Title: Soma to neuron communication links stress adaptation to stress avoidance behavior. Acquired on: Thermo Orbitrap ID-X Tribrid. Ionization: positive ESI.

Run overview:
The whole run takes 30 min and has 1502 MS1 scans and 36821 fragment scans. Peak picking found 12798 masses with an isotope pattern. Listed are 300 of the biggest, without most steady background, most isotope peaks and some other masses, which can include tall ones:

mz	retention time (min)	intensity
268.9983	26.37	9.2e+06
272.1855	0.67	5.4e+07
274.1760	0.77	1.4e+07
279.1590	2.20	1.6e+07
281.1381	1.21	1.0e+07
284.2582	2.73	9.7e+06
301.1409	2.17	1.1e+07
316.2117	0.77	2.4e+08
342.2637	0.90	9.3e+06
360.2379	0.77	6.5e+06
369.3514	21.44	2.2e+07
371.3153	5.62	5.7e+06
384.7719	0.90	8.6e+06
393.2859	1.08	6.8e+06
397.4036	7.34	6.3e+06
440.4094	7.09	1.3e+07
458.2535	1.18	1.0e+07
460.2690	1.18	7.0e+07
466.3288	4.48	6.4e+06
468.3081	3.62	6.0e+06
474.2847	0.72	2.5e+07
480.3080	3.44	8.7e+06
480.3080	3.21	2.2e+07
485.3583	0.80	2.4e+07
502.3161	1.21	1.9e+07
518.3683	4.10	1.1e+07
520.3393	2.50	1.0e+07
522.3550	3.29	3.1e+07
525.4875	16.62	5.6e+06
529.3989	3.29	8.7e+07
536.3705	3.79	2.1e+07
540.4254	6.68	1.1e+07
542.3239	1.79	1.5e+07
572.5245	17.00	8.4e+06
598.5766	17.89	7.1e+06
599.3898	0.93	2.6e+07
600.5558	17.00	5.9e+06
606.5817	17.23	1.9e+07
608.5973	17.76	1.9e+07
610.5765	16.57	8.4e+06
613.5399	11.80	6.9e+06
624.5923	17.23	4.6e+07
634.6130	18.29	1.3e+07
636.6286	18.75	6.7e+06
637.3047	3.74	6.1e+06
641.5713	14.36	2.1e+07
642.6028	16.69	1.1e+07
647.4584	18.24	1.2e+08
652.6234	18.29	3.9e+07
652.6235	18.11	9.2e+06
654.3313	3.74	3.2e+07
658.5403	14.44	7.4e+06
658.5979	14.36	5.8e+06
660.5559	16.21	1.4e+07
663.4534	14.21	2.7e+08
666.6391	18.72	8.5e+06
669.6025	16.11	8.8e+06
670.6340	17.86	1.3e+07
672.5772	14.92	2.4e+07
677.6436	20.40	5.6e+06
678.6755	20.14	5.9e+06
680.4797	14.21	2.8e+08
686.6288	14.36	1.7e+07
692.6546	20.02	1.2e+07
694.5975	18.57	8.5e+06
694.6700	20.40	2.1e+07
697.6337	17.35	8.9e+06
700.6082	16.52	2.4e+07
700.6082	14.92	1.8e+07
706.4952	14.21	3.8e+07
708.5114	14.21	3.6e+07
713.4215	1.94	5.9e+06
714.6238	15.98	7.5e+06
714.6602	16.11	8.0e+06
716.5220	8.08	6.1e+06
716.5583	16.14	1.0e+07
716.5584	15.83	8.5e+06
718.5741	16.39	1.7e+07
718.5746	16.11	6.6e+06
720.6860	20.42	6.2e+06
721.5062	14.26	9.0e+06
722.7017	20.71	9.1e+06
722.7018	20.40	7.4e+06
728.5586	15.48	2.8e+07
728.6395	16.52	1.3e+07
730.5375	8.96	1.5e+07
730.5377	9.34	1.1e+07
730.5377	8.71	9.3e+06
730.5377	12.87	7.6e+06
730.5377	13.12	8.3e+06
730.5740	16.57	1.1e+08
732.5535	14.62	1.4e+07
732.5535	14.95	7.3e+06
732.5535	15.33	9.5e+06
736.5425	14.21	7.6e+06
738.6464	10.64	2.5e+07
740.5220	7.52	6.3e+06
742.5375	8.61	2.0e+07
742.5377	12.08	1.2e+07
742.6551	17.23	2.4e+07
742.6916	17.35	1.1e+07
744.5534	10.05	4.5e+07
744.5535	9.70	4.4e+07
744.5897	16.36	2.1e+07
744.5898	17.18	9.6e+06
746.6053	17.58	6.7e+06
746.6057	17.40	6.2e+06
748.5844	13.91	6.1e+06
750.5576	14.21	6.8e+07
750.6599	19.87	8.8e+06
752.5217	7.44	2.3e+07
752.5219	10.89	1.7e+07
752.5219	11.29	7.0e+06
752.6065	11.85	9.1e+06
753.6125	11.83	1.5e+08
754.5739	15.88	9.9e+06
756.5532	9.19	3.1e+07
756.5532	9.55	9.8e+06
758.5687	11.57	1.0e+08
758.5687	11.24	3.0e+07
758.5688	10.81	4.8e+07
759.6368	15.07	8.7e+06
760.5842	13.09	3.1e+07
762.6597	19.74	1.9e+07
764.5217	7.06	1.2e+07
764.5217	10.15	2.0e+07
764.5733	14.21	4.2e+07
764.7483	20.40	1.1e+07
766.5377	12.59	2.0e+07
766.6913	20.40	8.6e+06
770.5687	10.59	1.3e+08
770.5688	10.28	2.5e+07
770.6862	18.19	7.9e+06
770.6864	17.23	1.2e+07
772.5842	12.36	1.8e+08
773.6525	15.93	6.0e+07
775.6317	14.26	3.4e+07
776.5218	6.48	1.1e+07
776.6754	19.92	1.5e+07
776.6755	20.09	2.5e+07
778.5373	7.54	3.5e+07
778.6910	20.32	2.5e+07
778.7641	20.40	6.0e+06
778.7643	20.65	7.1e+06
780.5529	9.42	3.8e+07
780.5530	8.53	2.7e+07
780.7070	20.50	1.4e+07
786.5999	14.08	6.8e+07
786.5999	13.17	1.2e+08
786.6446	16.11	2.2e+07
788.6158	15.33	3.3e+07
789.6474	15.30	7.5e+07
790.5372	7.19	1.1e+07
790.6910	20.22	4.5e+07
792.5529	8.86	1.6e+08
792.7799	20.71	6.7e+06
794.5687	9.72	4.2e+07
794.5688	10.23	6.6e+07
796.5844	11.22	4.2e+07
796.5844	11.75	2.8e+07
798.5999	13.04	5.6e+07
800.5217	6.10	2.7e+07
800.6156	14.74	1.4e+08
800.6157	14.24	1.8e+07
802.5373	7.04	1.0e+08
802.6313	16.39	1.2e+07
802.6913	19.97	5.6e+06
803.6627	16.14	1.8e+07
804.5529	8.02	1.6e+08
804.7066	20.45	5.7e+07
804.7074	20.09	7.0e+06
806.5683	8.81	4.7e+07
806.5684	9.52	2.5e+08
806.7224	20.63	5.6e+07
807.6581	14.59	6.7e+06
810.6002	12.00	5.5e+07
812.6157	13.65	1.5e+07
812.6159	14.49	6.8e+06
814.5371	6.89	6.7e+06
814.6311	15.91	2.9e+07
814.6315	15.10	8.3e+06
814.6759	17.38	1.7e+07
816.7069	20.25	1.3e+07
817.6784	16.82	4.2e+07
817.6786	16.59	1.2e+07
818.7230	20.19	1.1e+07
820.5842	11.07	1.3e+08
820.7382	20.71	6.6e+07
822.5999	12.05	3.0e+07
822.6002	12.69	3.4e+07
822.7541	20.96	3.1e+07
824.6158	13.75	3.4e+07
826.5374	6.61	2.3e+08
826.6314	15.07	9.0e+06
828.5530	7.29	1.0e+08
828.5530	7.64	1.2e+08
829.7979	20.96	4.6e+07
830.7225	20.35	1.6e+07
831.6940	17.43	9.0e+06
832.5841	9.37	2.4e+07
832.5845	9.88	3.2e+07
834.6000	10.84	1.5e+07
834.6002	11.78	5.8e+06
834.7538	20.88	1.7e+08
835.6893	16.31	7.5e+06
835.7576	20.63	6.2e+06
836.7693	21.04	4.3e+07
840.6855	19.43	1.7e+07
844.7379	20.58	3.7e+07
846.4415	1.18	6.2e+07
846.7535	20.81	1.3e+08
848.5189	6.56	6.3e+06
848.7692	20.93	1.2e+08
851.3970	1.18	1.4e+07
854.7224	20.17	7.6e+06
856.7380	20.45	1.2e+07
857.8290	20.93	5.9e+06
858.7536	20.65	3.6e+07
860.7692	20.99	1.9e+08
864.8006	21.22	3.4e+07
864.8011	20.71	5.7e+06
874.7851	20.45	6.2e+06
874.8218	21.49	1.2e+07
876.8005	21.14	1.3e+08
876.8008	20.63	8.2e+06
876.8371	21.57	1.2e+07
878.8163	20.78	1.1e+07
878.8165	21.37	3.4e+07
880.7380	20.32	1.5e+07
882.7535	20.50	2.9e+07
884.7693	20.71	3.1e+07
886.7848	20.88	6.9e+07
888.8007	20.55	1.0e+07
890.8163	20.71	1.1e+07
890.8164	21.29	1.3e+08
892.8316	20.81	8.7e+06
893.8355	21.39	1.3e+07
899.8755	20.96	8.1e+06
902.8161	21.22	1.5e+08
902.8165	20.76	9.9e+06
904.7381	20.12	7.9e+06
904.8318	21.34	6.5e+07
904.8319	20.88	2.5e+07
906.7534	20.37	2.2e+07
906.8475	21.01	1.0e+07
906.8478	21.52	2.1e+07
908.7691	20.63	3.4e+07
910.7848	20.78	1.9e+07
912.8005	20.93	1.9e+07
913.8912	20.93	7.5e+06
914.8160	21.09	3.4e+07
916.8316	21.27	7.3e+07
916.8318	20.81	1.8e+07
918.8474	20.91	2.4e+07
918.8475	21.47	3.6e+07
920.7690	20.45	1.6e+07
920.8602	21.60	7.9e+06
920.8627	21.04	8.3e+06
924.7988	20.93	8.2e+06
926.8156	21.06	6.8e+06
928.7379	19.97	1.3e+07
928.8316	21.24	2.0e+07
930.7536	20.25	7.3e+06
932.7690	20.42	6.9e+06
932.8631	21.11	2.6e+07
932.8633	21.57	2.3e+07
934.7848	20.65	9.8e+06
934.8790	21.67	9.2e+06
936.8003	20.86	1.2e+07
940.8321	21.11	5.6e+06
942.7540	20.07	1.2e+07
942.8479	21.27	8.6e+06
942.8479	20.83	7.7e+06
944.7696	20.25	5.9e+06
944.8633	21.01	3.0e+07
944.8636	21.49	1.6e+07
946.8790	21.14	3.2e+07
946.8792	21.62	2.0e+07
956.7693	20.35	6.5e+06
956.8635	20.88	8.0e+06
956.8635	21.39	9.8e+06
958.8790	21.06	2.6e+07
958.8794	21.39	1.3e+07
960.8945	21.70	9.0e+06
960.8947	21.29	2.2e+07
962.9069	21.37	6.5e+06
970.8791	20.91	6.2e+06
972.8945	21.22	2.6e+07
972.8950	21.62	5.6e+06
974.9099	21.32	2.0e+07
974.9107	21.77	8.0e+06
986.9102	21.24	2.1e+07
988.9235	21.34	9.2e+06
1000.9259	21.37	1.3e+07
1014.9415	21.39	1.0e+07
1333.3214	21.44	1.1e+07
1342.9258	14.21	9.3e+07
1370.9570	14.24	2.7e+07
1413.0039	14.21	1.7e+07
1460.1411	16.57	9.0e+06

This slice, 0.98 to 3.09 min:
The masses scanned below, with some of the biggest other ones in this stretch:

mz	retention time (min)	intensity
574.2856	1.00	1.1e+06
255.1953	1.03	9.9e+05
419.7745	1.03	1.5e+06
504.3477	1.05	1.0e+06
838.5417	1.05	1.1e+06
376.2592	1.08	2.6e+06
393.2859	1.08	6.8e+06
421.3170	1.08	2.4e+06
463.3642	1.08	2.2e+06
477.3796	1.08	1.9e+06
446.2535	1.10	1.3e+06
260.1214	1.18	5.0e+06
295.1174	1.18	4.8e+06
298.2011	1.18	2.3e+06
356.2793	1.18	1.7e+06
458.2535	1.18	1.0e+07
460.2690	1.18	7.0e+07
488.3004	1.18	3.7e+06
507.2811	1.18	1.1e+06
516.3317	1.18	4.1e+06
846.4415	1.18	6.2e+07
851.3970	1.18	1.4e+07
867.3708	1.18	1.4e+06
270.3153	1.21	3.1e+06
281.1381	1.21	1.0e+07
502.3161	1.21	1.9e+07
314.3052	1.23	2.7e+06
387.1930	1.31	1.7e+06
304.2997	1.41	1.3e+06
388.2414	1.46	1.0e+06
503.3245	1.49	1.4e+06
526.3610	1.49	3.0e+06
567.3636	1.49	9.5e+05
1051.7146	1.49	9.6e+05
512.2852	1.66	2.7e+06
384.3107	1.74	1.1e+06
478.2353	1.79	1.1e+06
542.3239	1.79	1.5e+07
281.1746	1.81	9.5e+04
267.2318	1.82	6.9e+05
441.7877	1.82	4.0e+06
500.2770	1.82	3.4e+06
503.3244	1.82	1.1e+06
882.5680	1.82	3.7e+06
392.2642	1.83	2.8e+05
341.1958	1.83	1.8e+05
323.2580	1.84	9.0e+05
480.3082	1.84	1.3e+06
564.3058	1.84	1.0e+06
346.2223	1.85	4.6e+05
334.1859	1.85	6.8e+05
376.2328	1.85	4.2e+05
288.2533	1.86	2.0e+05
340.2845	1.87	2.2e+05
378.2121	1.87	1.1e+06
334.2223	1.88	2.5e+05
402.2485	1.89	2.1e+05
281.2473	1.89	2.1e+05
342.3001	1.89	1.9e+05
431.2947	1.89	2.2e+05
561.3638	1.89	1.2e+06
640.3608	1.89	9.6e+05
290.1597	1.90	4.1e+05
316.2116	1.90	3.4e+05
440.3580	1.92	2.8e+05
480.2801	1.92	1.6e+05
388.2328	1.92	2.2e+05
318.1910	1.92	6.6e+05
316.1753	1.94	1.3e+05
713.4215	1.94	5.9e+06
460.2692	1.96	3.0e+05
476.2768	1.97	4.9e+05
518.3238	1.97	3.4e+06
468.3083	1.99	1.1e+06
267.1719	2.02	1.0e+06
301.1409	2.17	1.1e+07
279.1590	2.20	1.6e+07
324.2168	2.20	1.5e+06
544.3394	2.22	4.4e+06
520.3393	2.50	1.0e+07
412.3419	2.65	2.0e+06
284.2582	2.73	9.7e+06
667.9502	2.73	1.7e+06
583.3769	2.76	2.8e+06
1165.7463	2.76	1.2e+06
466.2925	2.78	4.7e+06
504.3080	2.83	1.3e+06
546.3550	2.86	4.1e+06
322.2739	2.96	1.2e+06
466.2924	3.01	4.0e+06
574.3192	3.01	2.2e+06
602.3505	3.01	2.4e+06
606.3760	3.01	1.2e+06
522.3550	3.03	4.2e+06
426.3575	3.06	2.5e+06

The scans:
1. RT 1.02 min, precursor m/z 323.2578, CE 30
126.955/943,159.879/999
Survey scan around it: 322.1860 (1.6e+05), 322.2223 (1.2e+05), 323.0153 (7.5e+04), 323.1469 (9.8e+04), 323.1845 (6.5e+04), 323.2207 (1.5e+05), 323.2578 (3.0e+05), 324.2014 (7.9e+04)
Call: Ion formula C20H35O3+; adduct and structure open. A better scan would help confirm this. The spectrum may be mixed.

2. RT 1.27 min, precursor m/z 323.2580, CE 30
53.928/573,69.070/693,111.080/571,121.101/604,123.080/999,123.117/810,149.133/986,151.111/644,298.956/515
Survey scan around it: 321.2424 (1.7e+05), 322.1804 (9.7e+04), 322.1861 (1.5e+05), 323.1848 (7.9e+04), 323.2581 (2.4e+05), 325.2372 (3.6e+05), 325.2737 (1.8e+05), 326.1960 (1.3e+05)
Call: Ion formula C20H35O3+; adduct and structure open. Estimated probability 0.99.
Candidates for C20H34O3 [M+H]+, with the chance of each:
  CCCc1oc(CCCCCCCCCCC(=O)O)c(C)c1C: 28%
  CCCCCc1oc(CCCCCCCCC(=O)O)c(C)c1C: 4%
  7-(5-heptyl-3,4-dimethylfuran-2-yl)heptanoic acid, CCCCCCCc1oc(CCCCCCC(=O)O)c(C)c1C: 4%
  something else: 64%
Peak assignments:
  69.070 C5H9+
  111.080 C7H11O+
  121.101 C9H13+
  123.080 C8H11O+
  123.117 C9H15+
  149.133 C11H17+
  151.111 C10H15O+

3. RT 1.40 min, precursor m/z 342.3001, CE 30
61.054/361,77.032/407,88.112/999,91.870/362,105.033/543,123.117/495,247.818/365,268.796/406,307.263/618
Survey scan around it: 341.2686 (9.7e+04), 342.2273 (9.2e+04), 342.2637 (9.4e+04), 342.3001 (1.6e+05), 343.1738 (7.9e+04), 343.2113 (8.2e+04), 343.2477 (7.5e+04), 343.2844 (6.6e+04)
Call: Tentative composition C20H40NO3+. Estimated probability 0.85. The spectrum may be mixed.
Peak assignments:
  88.112 C5H14N+
  105.033 C7H5O+
  123.117 C9H15+
  307.263 C20H35O2+

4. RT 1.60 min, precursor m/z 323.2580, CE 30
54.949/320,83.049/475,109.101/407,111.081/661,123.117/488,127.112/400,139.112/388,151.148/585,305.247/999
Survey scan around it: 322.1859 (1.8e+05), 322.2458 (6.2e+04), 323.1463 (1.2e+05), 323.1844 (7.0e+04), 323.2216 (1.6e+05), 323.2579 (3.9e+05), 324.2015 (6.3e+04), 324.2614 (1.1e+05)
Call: Ion formula C20H35O3+; adduct and structure open. Estimated probability 1.00.
Peak assignments:
  83.049 C5H7O+
  109.101 C8H13+
  111.081 C7H11O+
  123.117 C9H15+
  127.112 C8H15O+
  139.112 C9H15O+
  151.148 C11H19+
  305.247 C20H33O2+

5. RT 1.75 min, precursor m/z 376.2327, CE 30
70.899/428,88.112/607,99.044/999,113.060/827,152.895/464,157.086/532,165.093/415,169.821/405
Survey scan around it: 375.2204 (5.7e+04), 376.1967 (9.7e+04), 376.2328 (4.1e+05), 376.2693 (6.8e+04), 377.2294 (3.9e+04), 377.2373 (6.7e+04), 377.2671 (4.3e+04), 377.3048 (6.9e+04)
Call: Tentative composition C18H34NO7+. A better scan would help confirm this. Estimated probability 0.73.
Peak assignments:
  88.112 C5H14N+
  99.044 C5H7O2+
  113.060 C6H9O2+
  157.086 C8H13O3+

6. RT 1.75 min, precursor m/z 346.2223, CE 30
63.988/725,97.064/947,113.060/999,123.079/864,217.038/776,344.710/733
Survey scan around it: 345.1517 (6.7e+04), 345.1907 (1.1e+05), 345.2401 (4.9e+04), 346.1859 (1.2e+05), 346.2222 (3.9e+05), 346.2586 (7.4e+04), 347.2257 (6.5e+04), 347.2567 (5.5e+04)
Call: Tentative composition C17H32NO6+. A better scan would help confirm this. Estimated probability 0.90.
Peak assignments:
  97.064 C6H9O+
  113.060 C6H9O2+
  123.079 C8H11O+

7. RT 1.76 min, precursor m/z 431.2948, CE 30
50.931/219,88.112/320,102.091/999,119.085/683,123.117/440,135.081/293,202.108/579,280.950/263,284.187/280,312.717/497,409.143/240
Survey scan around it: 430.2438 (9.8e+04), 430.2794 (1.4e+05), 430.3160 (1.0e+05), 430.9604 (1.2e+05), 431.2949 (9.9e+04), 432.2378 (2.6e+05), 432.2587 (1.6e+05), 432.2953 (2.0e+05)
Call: Low-mass fragments fit 123.117 C9H15+, 119.085 C9H11+, 102.091 C5H12NO+, 88.112 C5H14N+. Formula: undetermined. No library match. The spectrum may be mixed.

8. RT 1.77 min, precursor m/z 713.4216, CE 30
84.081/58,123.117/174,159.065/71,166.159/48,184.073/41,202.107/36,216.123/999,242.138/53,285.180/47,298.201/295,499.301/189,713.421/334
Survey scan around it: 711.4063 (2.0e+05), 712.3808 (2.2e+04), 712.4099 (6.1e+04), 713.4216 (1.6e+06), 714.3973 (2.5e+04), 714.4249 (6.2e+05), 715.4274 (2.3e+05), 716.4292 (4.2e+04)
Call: Tentative composition C36H61N2O12+. Estimated probability 0.67.
Peak assignments:
  84.081 C5H10N+
  123.117 C9H15+
  159.065 C7H11O4+
  166.159 C11H20N+
  216.123 C10H18NO4+
  242.138 C12H20NO4+
  285.180 C14H25N2O4+
  298.201 C16H28NO4+
  499.301 C25H43N2O8+
  713.421 precursor

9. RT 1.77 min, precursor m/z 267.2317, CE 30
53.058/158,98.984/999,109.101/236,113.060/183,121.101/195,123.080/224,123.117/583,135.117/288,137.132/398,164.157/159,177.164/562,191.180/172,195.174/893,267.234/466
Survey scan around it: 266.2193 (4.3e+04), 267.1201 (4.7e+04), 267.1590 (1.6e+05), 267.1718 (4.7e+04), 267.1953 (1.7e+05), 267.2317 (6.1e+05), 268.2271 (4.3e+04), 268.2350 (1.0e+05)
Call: Ion formula C17H31O2+; adduct and structure open. Estimated probability 1.00.
Peak assignments:
  109.101 C8H13+
  113.060 C6H9O2+
  121.101 C9H13+
  123.080 C8H11O+
  123.117 C9H15+
  135.117 C10H15+
  137.132 C10H17+
  177.164 C13H21+
  191.180 C14H23+
  195.174 C13H23O+
  267.234 precursor

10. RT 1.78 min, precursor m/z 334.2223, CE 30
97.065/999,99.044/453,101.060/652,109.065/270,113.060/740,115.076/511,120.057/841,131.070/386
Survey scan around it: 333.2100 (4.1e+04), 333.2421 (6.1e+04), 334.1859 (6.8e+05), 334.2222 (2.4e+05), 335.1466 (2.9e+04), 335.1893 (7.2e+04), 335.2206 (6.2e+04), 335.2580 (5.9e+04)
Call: Likely formula C16H28O6 ([M+NH4]+, ion C16H32NO6+). Estimated probability 0.71. The spectrum may be mixed.
Peak assignments:
  97.065 C6H9O+
  99.044 C5H7O2+
  101.060 C5H9O2+
  109.065 C7H9O+
  113.060 C6H9O2+
  115.076 C6H11O2+
  120.057 C8H8O+•
  131.070 C6H11O3+

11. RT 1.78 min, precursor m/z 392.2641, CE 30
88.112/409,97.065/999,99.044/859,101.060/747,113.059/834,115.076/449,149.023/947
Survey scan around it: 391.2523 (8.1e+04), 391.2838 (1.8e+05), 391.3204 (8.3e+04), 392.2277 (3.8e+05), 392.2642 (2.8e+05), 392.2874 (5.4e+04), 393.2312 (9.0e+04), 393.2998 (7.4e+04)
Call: Tentative composition C19H38NO7+. Estimated probability 0.51. The spectrum may be mixed.
Peak assignments:
  88.112 C5H14N+
  97.065 C6H9O+
  99.044 C5H7O2+
  101.060 C5H9O2+
  113.059 C6H9O2+
  115.076 C6H11O2+
  149.023 C8H5O3+

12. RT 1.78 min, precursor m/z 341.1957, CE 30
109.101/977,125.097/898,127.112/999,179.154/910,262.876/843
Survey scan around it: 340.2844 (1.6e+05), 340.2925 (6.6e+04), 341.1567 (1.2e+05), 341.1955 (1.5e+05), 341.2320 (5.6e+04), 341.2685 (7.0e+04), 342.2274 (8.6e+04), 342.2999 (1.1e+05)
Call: Tentative composition C18H29O6+. The spectrum may be mixed.

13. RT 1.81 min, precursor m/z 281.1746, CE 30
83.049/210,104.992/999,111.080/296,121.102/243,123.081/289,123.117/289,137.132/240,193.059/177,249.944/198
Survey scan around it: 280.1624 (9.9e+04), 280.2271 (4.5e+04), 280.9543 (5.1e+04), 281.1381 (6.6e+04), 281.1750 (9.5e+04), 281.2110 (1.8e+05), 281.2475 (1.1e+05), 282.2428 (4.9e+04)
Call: Tentative composition C16H25O4+. Estimated probability 0.65. The spectrum may be mixed.
Peak assignments:
  83.049 C5H7O+
  111.080 C7H11O+
  121.102 C9H13+
  123.081 C8H11O+
  123.117 C9H15+
  137.132 C10H17+

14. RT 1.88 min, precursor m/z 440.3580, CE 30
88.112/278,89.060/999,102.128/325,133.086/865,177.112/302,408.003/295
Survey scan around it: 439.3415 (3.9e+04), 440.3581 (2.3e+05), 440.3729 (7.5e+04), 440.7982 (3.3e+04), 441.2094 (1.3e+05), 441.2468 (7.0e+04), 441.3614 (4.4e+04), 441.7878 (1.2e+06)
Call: Tentative composition C22H50NO7+. Estimated probability 0.68.
Peak assignments:
  89.060 C4H9O2+
  133.086 C6H13O3+
  177.112 C8H17O4+

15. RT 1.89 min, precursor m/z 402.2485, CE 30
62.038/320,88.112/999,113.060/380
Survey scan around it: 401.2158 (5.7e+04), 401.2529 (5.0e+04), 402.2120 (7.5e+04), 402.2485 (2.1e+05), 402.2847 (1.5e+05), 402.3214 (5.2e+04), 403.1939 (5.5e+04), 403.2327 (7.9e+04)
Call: Tentative composition C20H36NO7+. A better scan would help confirm this. Estimated probability 0.71. The spectrum may be mixed.
Peak assignments:
  88.112 C5H14N+
  113.060 C6H9O2+

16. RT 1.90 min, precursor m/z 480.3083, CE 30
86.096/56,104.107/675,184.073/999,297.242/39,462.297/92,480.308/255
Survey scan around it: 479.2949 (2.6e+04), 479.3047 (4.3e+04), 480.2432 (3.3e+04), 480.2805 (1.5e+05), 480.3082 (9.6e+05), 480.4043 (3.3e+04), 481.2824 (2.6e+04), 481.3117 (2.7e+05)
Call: Fragments are those of a lysophosphatidylcholine. Mass fits LPC 15:1, C23H46NO7P, as [M+H]+.
Peak assignments:
  86.096 C5H12N+
  104.107 C5H14NO+
  184.073 C5H15NO4P+
  462.297 C23H45NO6P+
  480.308 precursor

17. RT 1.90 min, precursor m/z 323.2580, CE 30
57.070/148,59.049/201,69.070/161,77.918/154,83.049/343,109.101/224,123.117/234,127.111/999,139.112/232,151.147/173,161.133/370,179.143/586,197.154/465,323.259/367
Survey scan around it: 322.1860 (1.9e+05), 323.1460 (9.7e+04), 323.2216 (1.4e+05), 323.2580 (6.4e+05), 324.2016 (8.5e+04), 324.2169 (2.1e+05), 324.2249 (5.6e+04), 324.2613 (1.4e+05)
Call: Tentative composition C20H35O3+. Estimated probability 0.68.
Peak assignments:
  57.070 C4H9+
  59.049 C3H7O+
  69.070 C5H9+
  83.049 C5H7O+
  109.101 C8H13+
  123.117 C9H15+
  127.111 C8H15O+
  139.112 C9H15O+
  151.147 C11H19+
  161.133 C12H17+
  179.143 C12H19O+
  197.154 C12H21O2+
  323.259 precursor

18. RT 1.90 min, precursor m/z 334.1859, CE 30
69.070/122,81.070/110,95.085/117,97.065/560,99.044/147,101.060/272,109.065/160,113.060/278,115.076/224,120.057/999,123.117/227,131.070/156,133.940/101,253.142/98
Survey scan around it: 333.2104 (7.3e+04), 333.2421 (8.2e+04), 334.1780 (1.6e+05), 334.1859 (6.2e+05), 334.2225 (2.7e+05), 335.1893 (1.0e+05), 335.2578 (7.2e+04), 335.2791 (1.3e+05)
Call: Ion formula C15H28NO7+; adduct and structure open. A better scan would help confirm this. Estimated probability 0.95.
Peak assignments:
  69.070 C5H9+
  81.070 C6H9+
  95.085 C7H11+
  97.065 C6H9O+
  99.044 C5H7O2+
  101.060 C5H9O2+
  109.065 C7H9O+
  113.060 C6H9O2+
  115.076 C6H11O2+
  120.057 C8H8O+•
  123.117 C9H15+
  131.070 C6H11O3+
  253.142 C14H21O4+

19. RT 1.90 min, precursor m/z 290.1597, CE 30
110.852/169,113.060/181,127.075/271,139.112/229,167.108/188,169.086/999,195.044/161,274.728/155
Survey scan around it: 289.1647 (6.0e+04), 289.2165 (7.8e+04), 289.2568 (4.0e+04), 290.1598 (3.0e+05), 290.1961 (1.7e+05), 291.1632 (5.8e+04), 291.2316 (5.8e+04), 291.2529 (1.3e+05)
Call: Likely formula C13H20O6 ([M+NH4]+, ion C13H24NO6+). A better scan would help confirm this. Estimated probability 0.86.
Candidates for C13H20O6 [M+NH4]+, with the chance of each:
  6,8-dioxotridecanedioic acid, O=C(O)CCCCC(=O)CC(=O)CCCCC(=O)O: 4%
  CCC1CC(=O)OC(C)CC(=O)OC(C)CC(=O)O1: 3%
  CC(C)(CC(=O)CC(=O)CC(C)(C)C(=O)O)C(=O)O (in silico): 3%
  something else: 90%
Peak assignments:
  113.060 C6H9O2+
  127.075 C7H11O2+
  139.112 C9H15O+
  169.086 C9H13O3+

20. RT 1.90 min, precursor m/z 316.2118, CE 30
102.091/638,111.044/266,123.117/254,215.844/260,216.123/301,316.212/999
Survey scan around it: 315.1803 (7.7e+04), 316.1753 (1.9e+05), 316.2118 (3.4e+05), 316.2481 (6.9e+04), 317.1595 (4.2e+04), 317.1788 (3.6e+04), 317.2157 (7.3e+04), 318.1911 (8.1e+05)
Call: [M+H]+ of C16H29NO5; best candidate, uncertain: COC(=O)CCC(=O)OCCN1C(C)(C)CC(O)CC1(C)C. Estimated probability 0.52.
Candidates for C16H29NO5 [M+H]+, with the chance of each:
  COC(=O)CCC(=O)OCCN1C(C)(C)CC(O)CC1(C)C: 52%
  C=C(CC(=O)OC)OOCCN1C(C)(C)CC(O)CC1(C)C: 4%
  something else: 44%
Peak assignments:
  102.091 C5H12NO+
  111.044 C6H7O2+
  123.117 C9H15+
  216.123 C10H18NO4+
  316.212 precursor

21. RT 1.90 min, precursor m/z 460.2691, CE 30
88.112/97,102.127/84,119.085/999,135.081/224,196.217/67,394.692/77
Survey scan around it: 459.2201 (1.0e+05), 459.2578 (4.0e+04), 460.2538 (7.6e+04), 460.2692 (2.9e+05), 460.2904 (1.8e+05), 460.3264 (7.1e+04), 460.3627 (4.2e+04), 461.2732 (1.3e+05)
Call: Tentative composition C26H38NO6+. A better scan would help confirm this. Estimated probability 0.85. The spectrum may be mixed.
Peak assignments:
  88.112 C5H14N+
  102.127 C6H16N+
  119.085 C9H11+
  135.081 C9H11O+

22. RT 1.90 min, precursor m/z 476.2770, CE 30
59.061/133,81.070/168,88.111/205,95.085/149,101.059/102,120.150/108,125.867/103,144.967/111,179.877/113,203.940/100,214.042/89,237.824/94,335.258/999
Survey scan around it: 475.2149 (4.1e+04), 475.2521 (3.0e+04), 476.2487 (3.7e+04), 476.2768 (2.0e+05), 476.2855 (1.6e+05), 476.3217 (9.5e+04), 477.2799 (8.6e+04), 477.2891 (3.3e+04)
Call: Likely the lipid LPE 18:3 (C23H42NO7P, [M+H]+). Estimated probability 0.86. The spectrum may be mixed.
Peak assignments:
  81.070 C6H9+
  88.111 C5H14N+
  95.085 C7H11+
  101.059 C5H9O2+
  335.258 C21H35O3+

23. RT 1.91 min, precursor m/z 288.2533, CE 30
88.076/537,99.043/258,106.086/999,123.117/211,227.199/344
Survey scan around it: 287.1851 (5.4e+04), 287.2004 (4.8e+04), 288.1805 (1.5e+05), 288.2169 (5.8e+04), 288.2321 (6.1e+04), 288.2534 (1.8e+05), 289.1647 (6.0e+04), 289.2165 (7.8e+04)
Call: [M+H]+ of C16H33NO3: Lauryl diethanolamide, CCCCCCCCCCCC(=O)N(CCO)CCO, or an isomer much like it. Estimated probability 0.97.
Candidates for C16H33NO3 [M+H]+, with the chance of each:
  Lauryl diethanolamide, CCCCCCCCCCCC(=O)N(CCO)CCO: 16%
  something else: 84%
Peak assignments:
  88.076 C4H10NO+
  99.043 C5H7O2+
  106.086 C4H12NO2+
  123.117 C9H15+
  227.199 C14H27O2+

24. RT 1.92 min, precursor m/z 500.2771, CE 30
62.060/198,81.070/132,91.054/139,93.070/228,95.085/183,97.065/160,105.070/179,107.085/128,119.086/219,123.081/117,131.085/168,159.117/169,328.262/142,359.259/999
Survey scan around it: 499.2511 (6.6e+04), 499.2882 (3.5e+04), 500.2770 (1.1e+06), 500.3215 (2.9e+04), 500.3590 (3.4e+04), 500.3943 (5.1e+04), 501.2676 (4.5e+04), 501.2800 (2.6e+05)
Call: LPE 20:5, C25H42NO7P, [M+H]+; lysophosphatidylethanolamine by its class-specific fragments. Double-bond position and branching are not determined.
Peak assignments:
  62.060 C2H8NO+
  81.070 C6H9+
  91.054 C7H7+
  93.070 C7H9+
  95.085 C7H11+
  97.065 C6H9O+
  105.070 C8H9+
  107.085 C8H11+
  119.086 C9H11+
  123.081 C8H11O+
  131.085 C10H11+
  159.117 C12H15+
  328.262 C22H34NO+

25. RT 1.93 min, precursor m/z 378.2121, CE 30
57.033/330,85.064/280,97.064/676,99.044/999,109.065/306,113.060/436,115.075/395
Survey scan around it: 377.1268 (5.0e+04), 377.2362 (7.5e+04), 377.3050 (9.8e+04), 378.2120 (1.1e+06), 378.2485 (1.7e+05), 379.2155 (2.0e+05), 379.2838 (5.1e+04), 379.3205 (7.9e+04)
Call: Ion formula C17H32NO8+; adduct and structure open. Estimated probability 0.98.
Peak assignments:
  57.033 C3H5O+
  85.064 C5H9O+
  97.064 C6H9O+
  99.044 C5H7O2+
  109.065 C7H9O+
  113.060 C6H9O2+
  115.075 C6H11O2+

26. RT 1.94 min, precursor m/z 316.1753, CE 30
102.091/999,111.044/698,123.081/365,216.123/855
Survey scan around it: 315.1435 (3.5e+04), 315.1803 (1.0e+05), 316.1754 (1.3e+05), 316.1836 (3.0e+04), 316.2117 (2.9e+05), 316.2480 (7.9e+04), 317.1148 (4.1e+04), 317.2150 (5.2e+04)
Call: Ion formula C15H26NO6+; adduct and structure open. Estimated probability 0.93.
Peak assignments:
  102.091 C5H12NO+
  111.044 C6H7O2+
  123.081 C8H11O+
  216.123 C10H18NO4+

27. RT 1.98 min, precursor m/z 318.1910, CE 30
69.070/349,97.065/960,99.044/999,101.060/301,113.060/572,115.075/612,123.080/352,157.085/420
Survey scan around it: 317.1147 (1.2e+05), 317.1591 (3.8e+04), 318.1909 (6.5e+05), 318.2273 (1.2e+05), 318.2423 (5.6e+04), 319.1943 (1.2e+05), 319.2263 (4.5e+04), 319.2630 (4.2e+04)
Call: Tentative composition C15H28NO6+. Estimated probability 0.87.
Peak assignments:
  69.070 C5H9+
  97.065 C6H9O+
  99.044 C5H7O2+
  101.060 C5H9O2+
  113.060 C6H9O2+
  115.075 C6H11O2+
  123.080 C8H11O+
  157.085 C8H13O3+

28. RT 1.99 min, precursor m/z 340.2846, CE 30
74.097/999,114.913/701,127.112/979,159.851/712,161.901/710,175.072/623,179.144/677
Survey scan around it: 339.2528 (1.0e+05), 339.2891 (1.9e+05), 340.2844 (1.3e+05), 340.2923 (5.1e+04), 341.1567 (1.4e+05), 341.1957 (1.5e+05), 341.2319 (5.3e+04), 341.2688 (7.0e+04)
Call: Ion formula C20H38NO3+; adduct and structure open. Much of the strong signal is not assigned to this ion. The spectrum may be mixed.

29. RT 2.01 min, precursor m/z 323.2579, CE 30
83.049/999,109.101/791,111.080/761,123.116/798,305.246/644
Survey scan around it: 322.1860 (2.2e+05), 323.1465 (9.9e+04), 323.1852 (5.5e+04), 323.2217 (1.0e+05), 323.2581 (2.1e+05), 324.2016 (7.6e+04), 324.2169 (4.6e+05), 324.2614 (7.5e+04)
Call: Ion formula C20H35O3+; adduct and structure open. Estimated probability 1.00.
Peak assignments:
  83.049 C5H7O+
  109.101 C8H13+
  111.080 C7H11O+
  123.116 C9H15+
  305.246 C20H33O2+

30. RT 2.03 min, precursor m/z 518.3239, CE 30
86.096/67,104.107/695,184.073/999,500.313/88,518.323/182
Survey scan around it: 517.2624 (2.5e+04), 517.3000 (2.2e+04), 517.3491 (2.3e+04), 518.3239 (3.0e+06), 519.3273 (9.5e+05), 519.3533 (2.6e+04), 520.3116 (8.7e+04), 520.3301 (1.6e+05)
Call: Fragments are those of a lysophosphatidylcholine. Mass fits LPC 18:3, C26H48NO7P, as [M+H]+. Double-bond position and branching are not determined.
Peak assignments:
  86.096 C5H12N+
  104.107 C5H14NO+
  184.073 C5H15NO4P+
  500.313 C26H47NO6P+
  518.323 precursor

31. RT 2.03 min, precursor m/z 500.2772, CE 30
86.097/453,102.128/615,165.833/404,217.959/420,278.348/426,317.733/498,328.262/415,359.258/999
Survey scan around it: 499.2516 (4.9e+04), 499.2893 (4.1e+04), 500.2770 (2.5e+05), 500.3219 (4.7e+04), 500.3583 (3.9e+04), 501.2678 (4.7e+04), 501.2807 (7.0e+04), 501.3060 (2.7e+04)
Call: Level 3: LPE 20:5 | C25H42NO7P | [M+H]+.
Peak assignments:
  102.128 C6H16N+
  328.262 C22H34NO+
  359.258 C23H35O3+

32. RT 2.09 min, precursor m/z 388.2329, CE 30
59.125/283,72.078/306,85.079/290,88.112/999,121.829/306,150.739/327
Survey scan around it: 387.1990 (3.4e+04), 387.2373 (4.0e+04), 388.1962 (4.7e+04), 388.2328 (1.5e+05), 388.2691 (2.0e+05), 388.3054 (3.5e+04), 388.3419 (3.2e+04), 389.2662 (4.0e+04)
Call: Tentative composition C19H34NO7+. Another ion of the same compound would help confirm this. Much of the strong signal is not assigned to this ion. The spectrum may be mixed.

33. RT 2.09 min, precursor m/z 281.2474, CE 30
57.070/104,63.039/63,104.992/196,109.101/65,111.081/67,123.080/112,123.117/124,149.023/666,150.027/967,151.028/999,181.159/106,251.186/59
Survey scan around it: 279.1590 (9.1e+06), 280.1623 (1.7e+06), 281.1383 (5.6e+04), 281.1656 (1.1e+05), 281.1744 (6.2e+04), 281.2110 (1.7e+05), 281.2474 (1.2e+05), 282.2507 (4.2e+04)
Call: Tentative composition C18H33O2+. A better scan would help confirm this. Much of the strong signal is not assigned to this ion. The spectrum may be mixed.

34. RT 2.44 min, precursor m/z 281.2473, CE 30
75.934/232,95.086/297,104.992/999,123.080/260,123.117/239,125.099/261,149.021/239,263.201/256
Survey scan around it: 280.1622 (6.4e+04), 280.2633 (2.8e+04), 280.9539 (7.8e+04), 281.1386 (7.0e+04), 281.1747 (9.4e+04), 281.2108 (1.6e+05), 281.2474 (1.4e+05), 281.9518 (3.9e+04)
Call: Ion formula C18H33O2+; adduct and structure open. A better scan would help confirm this. Much of the strong signal is not assigned to this ion. The spectrum may be mixed.

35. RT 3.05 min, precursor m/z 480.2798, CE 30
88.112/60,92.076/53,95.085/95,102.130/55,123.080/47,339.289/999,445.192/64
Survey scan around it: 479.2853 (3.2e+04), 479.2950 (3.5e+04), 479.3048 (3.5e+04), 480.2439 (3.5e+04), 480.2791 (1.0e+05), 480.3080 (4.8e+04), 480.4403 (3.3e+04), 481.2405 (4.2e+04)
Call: Tentative formulas, best first: C22H42NO10+ 0.87. If C22H42NO10+: peaks explained: 339.289 C21H39O3+, 123.080 C8H11O+, 95.085 C7H11+. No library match. The spectrum may be mixed.

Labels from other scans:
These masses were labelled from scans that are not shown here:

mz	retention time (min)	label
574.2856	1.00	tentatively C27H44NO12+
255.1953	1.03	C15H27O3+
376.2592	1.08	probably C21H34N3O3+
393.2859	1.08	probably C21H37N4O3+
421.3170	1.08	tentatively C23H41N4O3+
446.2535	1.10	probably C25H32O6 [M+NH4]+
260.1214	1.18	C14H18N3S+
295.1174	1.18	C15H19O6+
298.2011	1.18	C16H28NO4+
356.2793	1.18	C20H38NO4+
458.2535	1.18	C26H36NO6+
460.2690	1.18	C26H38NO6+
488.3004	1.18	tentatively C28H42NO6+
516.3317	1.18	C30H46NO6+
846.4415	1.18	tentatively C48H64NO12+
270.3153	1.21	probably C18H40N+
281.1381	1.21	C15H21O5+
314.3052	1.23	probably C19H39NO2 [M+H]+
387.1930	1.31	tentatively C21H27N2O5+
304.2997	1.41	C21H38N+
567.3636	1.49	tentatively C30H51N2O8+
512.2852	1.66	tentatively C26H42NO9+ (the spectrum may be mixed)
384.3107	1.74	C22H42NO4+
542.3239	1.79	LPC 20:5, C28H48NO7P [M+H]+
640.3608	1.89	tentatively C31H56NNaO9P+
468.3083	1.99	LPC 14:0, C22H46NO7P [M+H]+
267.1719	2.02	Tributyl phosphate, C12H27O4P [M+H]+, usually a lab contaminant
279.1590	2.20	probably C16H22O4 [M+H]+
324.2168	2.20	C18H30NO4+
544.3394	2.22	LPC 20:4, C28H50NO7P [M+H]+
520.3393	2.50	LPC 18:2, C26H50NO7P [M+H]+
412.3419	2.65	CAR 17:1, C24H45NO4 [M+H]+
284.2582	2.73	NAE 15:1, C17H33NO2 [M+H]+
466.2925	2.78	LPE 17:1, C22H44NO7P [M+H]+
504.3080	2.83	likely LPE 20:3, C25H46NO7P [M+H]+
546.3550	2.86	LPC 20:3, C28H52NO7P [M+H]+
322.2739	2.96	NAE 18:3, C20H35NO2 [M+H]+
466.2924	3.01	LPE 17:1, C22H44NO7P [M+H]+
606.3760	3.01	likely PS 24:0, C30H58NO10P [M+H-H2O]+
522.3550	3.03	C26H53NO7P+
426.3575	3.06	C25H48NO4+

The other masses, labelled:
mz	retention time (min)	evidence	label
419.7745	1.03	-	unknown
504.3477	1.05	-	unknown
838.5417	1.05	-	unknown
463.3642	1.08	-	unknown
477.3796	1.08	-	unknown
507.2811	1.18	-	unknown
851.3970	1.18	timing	probably [M+Na]+ of the molecule that gives 846.4415 (tentatively C48H60O12)
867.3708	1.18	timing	probably [M+K]+ of the molecule that gives 846.4415 (tentatively C48H60O12)
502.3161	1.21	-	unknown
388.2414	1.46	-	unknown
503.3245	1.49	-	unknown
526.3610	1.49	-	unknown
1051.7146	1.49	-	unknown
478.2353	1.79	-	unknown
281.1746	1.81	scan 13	tentatively C16H25O4+ (the spectrum may be mixed)
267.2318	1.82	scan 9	C17H31O2+
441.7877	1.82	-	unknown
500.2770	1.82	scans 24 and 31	LPE 20:5, C25H42NO7P [M+H]+
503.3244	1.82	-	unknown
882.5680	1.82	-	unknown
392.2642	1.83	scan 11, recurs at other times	tentatively C19H38NO7+ (the spectrum may be mixed) (perhaps background, or a peak's tail)
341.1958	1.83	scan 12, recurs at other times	tentatively C18H29O6+ (the spectrum may be mixed) (perhaps background, or a peak's tail)
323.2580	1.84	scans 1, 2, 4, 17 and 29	probably C20H35O3+ (the spectrum may be mixed)
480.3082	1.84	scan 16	LPC 15:1, C23H46NO7P [M+H]+
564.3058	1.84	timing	probably [M+Na]+ of the molecule that gives 542.3239 (LPC 20:5)
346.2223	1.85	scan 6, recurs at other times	tentatively C17H32NO6+ (perhaps background, or a peak's tail)
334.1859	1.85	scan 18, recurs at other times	probably C15H28NO7+ (perhaps background, or a peak's tail)
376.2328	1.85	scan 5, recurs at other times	tentatively C18H34NO7+ (perhaps background, or a peak's tail)
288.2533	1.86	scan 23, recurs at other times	Lauryl diethanolamide or an isomer, C16H33NO3 [M+H]+, usually a lab contaminant (perhaps background, or a peak's tail)
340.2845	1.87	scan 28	probably C20H38NO3+ (the spectrum may be mixed)
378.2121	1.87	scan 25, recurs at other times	C17H32NO8+ (perhaps background, or a peak's tail)
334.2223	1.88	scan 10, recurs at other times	probably C16H28O6 [M+NH4]+ (the spectrum may be mixed) (perhaps background, or a peak's tail)
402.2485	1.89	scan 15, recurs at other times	tentatively C20H36NO7+ (the spectrum may be mixed) (perhaps background, or a peak's tail)
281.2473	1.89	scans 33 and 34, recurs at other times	tentatively C18H33O2+ (the spectrum may be mixed) (perhaps background, or a peak's tail)
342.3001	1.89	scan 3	tentatively C20H40NO3+ (the spectrum may be mixed)
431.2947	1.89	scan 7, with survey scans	probably an isotope peak of 430.9605
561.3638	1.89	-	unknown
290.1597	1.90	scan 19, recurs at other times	probably C13H20O6 [M+NH4]+ (perhaps background, or a peak's tail)
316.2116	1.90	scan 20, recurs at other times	tentatively COC(=O)CCC(=O)OCCN1C(C)(C)CC(O)CC1(C)C, C16H29NO5 [M+H]+, usually a lab contaminant (perhaps background, or a peak's tail)
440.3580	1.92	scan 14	tentatively C22H50NO7+
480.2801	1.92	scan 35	unknown
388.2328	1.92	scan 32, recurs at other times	tentatively C19H34NO7+ (the spectrum may be mixed) (perhaps background, or a peak's tail)
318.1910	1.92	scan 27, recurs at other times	tentatively C15H28NO6+ (perhaps background, or a peak's tail)
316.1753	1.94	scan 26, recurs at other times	C15H26NO6+ (perhaps background, or a peak's tail)
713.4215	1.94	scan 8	tentatively C36H61N2O12+
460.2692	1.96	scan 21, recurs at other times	tentatively C26H38NO6+ (the spectrum may be mixed) (perhaps background, or a peak's tail)
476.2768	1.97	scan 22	likely LPE 18:3, C23H42NO7P [M+H]+ (the spectrum may be mixed)
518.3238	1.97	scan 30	LPC 18:3, C26H48NO7P [M+H]+
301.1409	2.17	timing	probably [M+Na]+ of the molecule that gives 279.1590 (C16H22O4)
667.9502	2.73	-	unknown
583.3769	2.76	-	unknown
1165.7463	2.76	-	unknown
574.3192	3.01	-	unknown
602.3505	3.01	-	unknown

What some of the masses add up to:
- At 1.18 min, 3 masses probably come from one molecule, C48H60O12: 846.4415 [M+NH4]+, 851.3970 [M+Na]+ and 867.3708 [M+K]+.
- At 1.79 min, 2 masses probably come from one molecule, LPC 20:5 (C28H48NO7P): 542.3239 [M+H]+ and 564.3058 [M+Na]+.
- At 2.20 min, 2 masses probably come from one molecule, C16H22O4: 279.1590 [M+H]+ and 301.1409 [M+Na]+.